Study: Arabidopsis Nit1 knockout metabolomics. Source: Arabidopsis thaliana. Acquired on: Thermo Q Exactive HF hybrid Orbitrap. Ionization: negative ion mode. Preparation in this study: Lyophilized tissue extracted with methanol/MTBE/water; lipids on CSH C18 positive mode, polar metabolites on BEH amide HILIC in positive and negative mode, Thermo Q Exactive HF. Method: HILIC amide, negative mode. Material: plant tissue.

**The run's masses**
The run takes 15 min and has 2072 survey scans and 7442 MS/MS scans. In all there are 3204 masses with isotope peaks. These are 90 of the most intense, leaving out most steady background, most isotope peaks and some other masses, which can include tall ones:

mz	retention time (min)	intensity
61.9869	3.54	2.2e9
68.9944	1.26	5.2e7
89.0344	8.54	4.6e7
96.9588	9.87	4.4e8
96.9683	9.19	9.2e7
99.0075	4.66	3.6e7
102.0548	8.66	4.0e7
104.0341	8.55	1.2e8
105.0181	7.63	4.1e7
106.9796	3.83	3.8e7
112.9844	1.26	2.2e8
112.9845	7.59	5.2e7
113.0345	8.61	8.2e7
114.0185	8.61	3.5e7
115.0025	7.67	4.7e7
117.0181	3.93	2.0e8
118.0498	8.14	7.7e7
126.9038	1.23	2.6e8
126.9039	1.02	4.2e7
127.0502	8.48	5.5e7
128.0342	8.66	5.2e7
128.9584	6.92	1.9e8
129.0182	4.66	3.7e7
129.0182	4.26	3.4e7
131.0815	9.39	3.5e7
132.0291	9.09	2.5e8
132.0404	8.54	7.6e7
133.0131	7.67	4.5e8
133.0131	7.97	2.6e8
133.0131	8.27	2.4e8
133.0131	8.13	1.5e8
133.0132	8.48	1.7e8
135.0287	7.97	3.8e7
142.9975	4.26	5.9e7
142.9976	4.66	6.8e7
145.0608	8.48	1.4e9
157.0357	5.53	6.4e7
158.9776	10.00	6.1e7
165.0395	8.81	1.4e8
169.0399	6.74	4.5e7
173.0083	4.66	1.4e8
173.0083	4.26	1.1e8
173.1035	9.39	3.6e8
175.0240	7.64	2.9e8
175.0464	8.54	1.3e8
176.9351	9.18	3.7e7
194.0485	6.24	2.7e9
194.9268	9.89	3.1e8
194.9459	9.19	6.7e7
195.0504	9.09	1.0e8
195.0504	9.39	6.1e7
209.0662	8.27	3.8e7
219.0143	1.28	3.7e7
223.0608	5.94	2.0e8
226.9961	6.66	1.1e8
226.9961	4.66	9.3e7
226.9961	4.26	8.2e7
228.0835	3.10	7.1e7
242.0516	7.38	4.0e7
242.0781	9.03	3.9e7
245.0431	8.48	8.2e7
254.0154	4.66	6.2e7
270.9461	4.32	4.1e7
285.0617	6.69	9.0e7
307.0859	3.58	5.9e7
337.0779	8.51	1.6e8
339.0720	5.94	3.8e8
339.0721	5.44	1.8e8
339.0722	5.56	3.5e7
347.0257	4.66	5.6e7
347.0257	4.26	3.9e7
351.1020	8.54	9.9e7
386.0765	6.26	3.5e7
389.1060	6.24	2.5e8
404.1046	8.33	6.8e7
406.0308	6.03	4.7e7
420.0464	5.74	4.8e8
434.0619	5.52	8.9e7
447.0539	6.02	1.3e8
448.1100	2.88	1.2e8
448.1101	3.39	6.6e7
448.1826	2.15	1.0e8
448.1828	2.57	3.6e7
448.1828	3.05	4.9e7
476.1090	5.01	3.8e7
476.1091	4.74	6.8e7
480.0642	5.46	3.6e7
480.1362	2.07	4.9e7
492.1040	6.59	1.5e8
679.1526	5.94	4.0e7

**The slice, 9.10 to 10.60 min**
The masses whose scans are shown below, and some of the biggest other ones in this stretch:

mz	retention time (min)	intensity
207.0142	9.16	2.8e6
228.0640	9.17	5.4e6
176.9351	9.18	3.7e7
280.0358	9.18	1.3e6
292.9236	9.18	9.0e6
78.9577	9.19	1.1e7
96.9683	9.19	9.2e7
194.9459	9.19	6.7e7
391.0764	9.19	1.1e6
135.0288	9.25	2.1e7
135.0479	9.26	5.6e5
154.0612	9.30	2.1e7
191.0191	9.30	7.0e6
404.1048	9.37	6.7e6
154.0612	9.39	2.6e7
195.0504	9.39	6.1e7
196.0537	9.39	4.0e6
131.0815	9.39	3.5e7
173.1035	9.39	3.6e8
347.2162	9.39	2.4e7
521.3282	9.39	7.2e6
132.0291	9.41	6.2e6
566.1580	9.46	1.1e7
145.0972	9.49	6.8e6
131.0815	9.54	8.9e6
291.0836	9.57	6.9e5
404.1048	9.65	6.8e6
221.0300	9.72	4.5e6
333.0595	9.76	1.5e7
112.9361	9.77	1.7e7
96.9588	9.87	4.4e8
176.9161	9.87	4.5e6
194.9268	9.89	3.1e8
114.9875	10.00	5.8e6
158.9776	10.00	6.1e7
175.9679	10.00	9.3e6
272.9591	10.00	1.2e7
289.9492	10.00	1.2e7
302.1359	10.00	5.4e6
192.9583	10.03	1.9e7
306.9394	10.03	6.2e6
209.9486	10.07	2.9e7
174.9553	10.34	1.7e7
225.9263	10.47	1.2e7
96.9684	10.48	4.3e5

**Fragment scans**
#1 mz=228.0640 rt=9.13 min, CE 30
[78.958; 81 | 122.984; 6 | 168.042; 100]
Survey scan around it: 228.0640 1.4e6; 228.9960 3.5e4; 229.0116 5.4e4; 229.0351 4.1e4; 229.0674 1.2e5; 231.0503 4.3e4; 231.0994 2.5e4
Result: [M+HCOO]- of C5H14NO4P, probably Phosphocholine, C[N+](C)(C)CCOP(=O)([O-])O. Confidence 0.88.
Structure candidates, most likely first:
  Phosphocholine, C[N+](C)(C)CCOP(=O)([O-])O as [M+HCOO]-: 88%
  Demanyl phosphate, CN(C)CCOP(=O)(O)O as [M+CH3COO]-: 3%
  something else: 9%
Peak assignments:
  m/z 78.958 O3P- metaphosphate
  m/z 122.984 C2H4O4P- loss of C4H11NO2
  m/z 168.042 C4H11NO4P- (piece *[N+](C)(C)CCOP(=O)([O-])O)

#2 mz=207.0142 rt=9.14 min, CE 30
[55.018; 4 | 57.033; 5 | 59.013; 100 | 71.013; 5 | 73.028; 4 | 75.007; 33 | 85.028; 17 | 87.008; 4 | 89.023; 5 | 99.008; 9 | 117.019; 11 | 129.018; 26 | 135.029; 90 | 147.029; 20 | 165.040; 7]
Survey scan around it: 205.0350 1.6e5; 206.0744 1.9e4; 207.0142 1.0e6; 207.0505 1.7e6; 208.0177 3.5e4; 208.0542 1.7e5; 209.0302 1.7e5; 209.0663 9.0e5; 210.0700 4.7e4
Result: Ion C6H7O8-, likely [M-H]- of C6H8O8; structure open. Confidence 0.84. The spectrum may be mixed.
Structure candidates for C6H8O8 [M-H]-, most likely first:
  3,4-dihydroxy-2-oxalooxybutanoic acid, O=C(O)C(=O)OC(C(=O)O)C(O)CO: 29%
  something else: 71%
Peak assignments:
  m/z 55.018 C3H3O- loss of C3H4O7
  m/z 57.033 C3H5O- loss of C3H2O7
  m/z 59.013 C2H3O2- loss of C4H4O6
  m/z 71.013 C3H3O2- loss of C3H4O6
  m/z 75.007 C2H3O3- loss of C4H4O5
  m/z 85.028 C4H5O2- loss of C2H2O6
  m/z 87.008 C3H3O3- loss of C3H4O5
  m/z 89.023 C3H5O3- loss of C3H2O5
  m/z 99.008 C4H3O3- loss of C2H4O5
  m/z 117.019 C4H5O4- loss of C2H2O4
  m/z 129.018 C5H5O4- loss of CH2O4
  m/z 135.029 C4H7O5- loss of C2O3

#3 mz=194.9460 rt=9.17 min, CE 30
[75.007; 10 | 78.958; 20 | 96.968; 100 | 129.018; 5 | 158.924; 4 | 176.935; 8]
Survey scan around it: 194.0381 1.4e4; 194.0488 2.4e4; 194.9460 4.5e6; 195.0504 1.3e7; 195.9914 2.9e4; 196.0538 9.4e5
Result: Likely inorganic or metal-containing ion. Confidence 0.80. The spectrum may be mixed.

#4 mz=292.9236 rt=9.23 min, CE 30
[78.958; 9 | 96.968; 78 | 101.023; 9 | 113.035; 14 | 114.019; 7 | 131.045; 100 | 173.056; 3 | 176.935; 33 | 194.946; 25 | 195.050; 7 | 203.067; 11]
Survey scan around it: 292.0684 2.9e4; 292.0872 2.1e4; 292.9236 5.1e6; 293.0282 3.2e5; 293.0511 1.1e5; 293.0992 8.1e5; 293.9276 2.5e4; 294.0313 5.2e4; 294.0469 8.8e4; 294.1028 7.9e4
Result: Neutral losses: H3PO4 to 194.946. Formula: undetermined. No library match.

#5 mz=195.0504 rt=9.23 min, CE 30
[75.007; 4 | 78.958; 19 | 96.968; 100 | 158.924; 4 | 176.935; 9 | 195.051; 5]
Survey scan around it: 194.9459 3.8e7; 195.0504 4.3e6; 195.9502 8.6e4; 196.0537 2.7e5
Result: Best ion formula, uncertain: C6H11O7-. Much of the strong signal is not assigned to this ion. The spectrum may be mixed.

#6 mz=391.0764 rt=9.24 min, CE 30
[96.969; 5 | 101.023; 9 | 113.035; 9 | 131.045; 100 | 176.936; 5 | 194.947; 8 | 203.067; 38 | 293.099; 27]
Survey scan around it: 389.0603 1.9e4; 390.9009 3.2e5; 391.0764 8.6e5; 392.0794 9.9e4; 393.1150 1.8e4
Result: Neutral losses: H3PO4 to 293.099. Low-mass fragments fit 101.023 C4H5O3-. Formula: undetermined. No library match.

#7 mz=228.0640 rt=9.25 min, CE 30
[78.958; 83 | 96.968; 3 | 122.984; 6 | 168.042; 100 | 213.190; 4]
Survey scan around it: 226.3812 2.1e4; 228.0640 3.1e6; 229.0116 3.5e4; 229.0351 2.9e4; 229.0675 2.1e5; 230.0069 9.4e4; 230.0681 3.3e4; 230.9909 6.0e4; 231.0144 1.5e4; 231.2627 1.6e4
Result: [M+HCOO]- of C5H14NO4P, probably Phosphocholine, C[N+](C)(C)CCOP(=O)([O-])O. Confidence 0.88.
Structure candidates, most likely first:
  Phosphocholine, C[N+](C)(C)CCOP(=O)([O-])O as [M+HCOO]-: 88%
  Demanyl phosphate, CN(C)CCOP(=O)(O)O as [M+CH3COO]-: 3%
  something else: 9%
Peak assignments:
  m/z 78.958 O3P- metaphosphate
  m/z 122.984 C2H4O4P- loss of C4H11NO2
  m/z 168.042 C4H11NO4P- (piece *[N+](C)(C)CCOP(=O)([O-])O)

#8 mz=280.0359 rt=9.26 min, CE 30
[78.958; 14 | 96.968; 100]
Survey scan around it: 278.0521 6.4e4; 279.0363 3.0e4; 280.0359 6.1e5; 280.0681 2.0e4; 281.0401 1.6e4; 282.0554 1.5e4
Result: Likely inorganic or metal-containing ion. A better scan would help confirm this. Confidence 0.78.

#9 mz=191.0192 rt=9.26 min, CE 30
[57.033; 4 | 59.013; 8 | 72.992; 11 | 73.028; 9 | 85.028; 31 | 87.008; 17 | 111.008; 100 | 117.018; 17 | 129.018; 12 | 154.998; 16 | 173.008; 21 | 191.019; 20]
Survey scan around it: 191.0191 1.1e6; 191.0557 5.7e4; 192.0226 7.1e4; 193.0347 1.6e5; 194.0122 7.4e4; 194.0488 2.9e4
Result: Likely Citric acid, O=C(O)CC(O)(CC(=O)O)C(=O)O or a close isomer (C6H8O7, [M-H]-). Confidence 0.80. Class: Carboxylic acids and derivatives.
Structure candidates for C6H8O7 [M-H]-, most likely first:
  Citric acid, O=C(O)CC(O)(CC(=O)O)C(=O)O: 45%
  something else: 55%
Peak assignments:
  m/z 57.033 C3H5O- loss of C3H2O6
  m/z 59.013 C2H3O2- loss of C4H4O5
  m/z 72.992 C2HO3- loss of C4H6O4
  m/z 73.028 C3H5O2- loss of C3H2O5
  m/z 85.028 C4H5O2- loss of C2H2O5
  m/z 87.008 C3H3O3- loss of C3H4O4
  m/z 111.008 C5H3O3- loss of CH4O4
  m/z 117.018 C4H5O4- loss of C2H2O3
  m/z 129.018 C5H5O4- loss of CH2O3
  m/z 173.008 C6H5O6- loss of H2O
  m/z 191.019 C6H7O7- (precursor)

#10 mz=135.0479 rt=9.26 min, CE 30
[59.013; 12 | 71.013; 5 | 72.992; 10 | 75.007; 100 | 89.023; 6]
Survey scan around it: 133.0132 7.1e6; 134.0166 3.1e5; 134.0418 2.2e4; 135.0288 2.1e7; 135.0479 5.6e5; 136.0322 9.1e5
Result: Low-mass fragments fit 59.013 C2H3O2-. Formula: undetermined. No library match. The spectrum may be mixed.

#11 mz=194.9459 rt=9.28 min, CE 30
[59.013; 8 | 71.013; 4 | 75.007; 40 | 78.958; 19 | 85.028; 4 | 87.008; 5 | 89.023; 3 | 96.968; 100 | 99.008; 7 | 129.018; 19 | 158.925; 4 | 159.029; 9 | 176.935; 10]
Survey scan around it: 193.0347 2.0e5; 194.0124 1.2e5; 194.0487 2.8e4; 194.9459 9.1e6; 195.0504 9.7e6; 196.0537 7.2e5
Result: Probably not a sample metabolite as such: salt cluster ion, C2H5O6PK-. Confidence 0.97. The spectrum may be mixed.

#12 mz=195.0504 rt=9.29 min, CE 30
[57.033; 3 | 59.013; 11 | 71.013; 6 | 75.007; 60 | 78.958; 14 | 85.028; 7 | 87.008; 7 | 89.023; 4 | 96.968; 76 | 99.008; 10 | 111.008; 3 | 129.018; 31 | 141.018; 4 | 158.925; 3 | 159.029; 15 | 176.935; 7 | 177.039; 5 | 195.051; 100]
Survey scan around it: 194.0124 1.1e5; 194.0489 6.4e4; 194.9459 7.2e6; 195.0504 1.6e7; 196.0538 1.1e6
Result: Likely Gluconic acid, O=C(O)C(O)C(O)C(O)C(O)CO or a close isomer (C6H12O7, [M-H]-). Confidence 0.89. Class: Organooxygen compounds.
Peak assignments:
  m/z 59.013 C2H3O2- loss of C4H8O5
  m/z 71.013 C3H3O2- loss of C3H8O5
  m/z 75.007 C2H3O3- loss of C4H8O4
  m/z 85.028 C4H5O2- loss of C2H6O5
  m/z 87.008 C3H3O3- loss of C3H8O4
  m/z 89.023 C3H5O3- loss of C3H6O4
  m/z 99.008 C4H3O3-
  m/z 111.008 C5H3O3-
  m/z 129.018 C5H5O4-
  m/z 141.018 C6H5O4- loss of 3 H2O
  m/z 159.029 C6H7O5- loss of 2 H2O
  m/z 177.039 C6H9O6- loss of H2O
  m/z 195.051 C6H11O7- (precursor)

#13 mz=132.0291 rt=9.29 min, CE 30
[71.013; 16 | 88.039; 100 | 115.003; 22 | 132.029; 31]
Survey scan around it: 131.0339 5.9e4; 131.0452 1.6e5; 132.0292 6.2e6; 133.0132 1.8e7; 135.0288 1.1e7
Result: [M-H]- of C4H7NO4; best candidate, uncertain: Aspartic acid, NC(CC(=O)O)C(=O)O. Confidence 0.55. Class: Carboxylic acids and derivatives.
Structure candidates for C4H7NO4 [M-H]-, most likely first:
  Aspartic acid, NC(CC(=O)O)C(=O)O: 55%
  something else: 45%
Peak assignments:
  m/z 71.013 C3H3O2- loss of CH3NO2
  m/z 88.039 C3H6NO2- loss of CO2
  m/z 115.003 C4H3O4- loss of NH3
  m/z 132.029 C4H6NO4- (precursor)

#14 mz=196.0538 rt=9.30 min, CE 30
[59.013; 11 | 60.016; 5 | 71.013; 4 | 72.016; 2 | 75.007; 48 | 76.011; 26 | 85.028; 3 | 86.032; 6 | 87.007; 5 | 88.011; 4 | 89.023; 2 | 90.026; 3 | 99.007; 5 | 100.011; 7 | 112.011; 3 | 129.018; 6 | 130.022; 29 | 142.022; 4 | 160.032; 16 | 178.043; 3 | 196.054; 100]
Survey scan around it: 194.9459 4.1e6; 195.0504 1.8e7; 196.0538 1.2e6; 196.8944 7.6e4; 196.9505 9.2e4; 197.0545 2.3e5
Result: Best ion formula, uncertain: C6H11O7-. What was isolated is the M+1 isotope of that ion.

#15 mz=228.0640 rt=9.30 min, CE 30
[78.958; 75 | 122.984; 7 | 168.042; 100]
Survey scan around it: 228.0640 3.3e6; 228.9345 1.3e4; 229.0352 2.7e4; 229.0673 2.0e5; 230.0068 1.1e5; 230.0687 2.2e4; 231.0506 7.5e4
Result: [M+HCOO]- of C5H14NO4P, probably Phosphocholine, C[N+](C)(C)CCOP(=O)([O-])O. Confidence 0.88.
Structure candidates, most likely first:
  Phosphocholine, C[N+](C)(C)CCOP(=O)([O-])O as [M+HCOO]-: 88%
  Demanyl phosphate, CN(C)CCOP(=O)(O)O as [M+CH3COO]-: 3%
  something else: 9%
Peak assignments:
  m/z 78.958 O3P- metaphosphate
  m/z 122.984 C2H4O4P- loss of C4H11NO2
  m/z 168.042 C4H11NO4P- (piece *[N+](C)(C)CCOP(=O)([O-])O)

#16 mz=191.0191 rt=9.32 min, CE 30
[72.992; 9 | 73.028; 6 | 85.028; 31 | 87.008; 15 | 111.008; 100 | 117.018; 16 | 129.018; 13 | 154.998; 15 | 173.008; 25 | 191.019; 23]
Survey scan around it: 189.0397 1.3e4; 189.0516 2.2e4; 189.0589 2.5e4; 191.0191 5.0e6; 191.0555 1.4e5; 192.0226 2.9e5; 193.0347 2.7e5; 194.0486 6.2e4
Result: Likely Citric acid, O=C(O)CC(O)(CC(=O)O)C(=O)O or a close isomer (C6H8O7, [M-H]-). Confidence 0.80. Class: Carboxylic acids and derivatives.
Structure candidates for C6H8O7 [M-H]-, most likely first:
  Citric acid, O=C(O)CC(O)(CC(=O)O)C(=O)O: 45%
  something else: 55%
Peak assignments:
  m/z 72.992 C2HO3- loss of C4H6O4
  m/z 73.028 C3H5O2- loss of C3H2O5
  m/z 85.028 C4H5O2- loss of C2H2O5
  m/z 87.008 C3H3O3- loss of C3H4O4
  m/z 111.008 C5H3O3- loss of CH4O4
  m/z 117.018 C4H5O4- loss of C2H2O3
  m/z 129.018 C5H5O4- loss of CH2O3
  m/z 173.008 C6H5O6- loss of H2O
  m/z 191.019 C6H7O7- (precursor)

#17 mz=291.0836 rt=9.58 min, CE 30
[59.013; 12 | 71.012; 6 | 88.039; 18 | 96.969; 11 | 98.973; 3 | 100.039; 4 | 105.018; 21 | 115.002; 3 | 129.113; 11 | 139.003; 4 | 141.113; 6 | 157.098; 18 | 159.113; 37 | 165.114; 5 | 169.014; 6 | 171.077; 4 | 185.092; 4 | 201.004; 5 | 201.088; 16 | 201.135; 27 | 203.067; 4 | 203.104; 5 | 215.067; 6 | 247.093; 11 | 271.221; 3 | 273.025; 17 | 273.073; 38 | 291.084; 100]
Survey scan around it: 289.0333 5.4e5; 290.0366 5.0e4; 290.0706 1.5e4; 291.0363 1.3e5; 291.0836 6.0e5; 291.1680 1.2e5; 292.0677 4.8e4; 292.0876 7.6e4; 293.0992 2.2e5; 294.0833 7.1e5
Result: Low-mass fragments fit 115.002 C4H3O4-, 105.018 C3H5O4-, 100.039 C4H6NO2-, 88.039 C3H6NO2-, 71.012 C3H3O2-, 59.013 C2H3O2-. Formula: undetermined. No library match.

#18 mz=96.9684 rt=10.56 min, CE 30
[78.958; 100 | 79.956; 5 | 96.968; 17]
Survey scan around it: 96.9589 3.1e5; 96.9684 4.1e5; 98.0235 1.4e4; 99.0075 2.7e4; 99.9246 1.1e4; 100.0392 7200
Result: Likely inorganic or metal-containing ion. Confidence 0.65.

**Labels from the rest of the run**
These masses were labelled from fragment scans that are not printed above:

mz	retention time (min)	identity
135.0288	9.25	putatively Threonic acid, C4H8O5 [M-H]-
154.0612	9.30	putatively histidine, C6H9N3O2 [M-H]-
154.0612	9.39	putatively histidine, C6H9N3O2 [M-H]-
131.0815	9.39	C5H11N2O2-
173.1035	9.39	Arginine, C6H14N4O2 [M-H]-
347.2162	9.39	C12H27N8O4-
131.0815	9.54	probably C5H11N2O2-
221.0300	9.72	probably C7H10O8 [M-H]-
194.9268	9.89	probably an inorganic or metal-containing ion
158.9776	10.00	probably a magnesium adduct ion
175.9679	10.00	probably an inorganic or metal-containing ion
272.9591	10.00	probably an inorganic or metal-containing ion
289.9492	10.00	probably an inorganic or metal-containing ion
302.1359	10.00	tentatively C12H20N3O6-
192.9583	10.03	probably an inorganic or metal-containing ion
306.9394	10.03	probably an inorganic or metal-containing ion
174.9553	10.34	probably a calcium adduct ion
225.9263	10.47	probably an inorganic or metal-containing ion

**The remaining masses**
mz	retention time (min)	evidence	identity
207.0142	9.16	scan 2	probably C6H8O8 [M-H]- (the spectrum may be mixed)
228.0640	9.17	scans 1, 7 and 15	likely Phosphocholine, C5H14NO4P [M+HCOO]-
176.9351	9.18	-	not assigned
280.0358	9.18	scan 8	probably an inorganic or metal-containing ion
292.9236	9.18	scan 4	not assigned
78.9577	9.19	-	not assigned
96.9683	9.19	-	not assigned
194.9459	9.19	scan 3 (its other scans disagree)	probably an inorganic or metal-containing ion
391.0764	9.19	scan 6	not assigned
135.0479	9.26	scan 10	not assigned
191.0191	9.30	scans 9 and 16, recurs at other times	likely Citric acid or an isomer, C6H8O7 [M-H]- (perhaps background, or a peak's tail)
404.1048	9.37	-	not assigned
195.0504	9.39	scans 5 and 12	likely Gluconic acid or an isomer, C6H12O7 [M-H]-
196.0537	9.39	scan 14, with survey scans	probably an isotope peak of 195.0504
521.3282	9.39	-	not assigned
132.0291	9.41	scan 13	tentatively Aspartic acid, C4H7NO4 [M-H]-
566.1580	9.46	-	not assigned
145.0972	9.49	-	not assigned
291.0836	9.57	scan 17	not assigned
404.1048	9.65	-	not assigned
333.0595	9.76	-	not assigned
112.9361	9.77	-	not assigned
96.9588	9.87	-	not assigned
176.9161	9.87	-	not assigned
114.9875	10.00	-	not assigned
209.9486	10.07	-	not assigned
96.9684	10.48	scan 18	probably an inorganic or metal-containing ion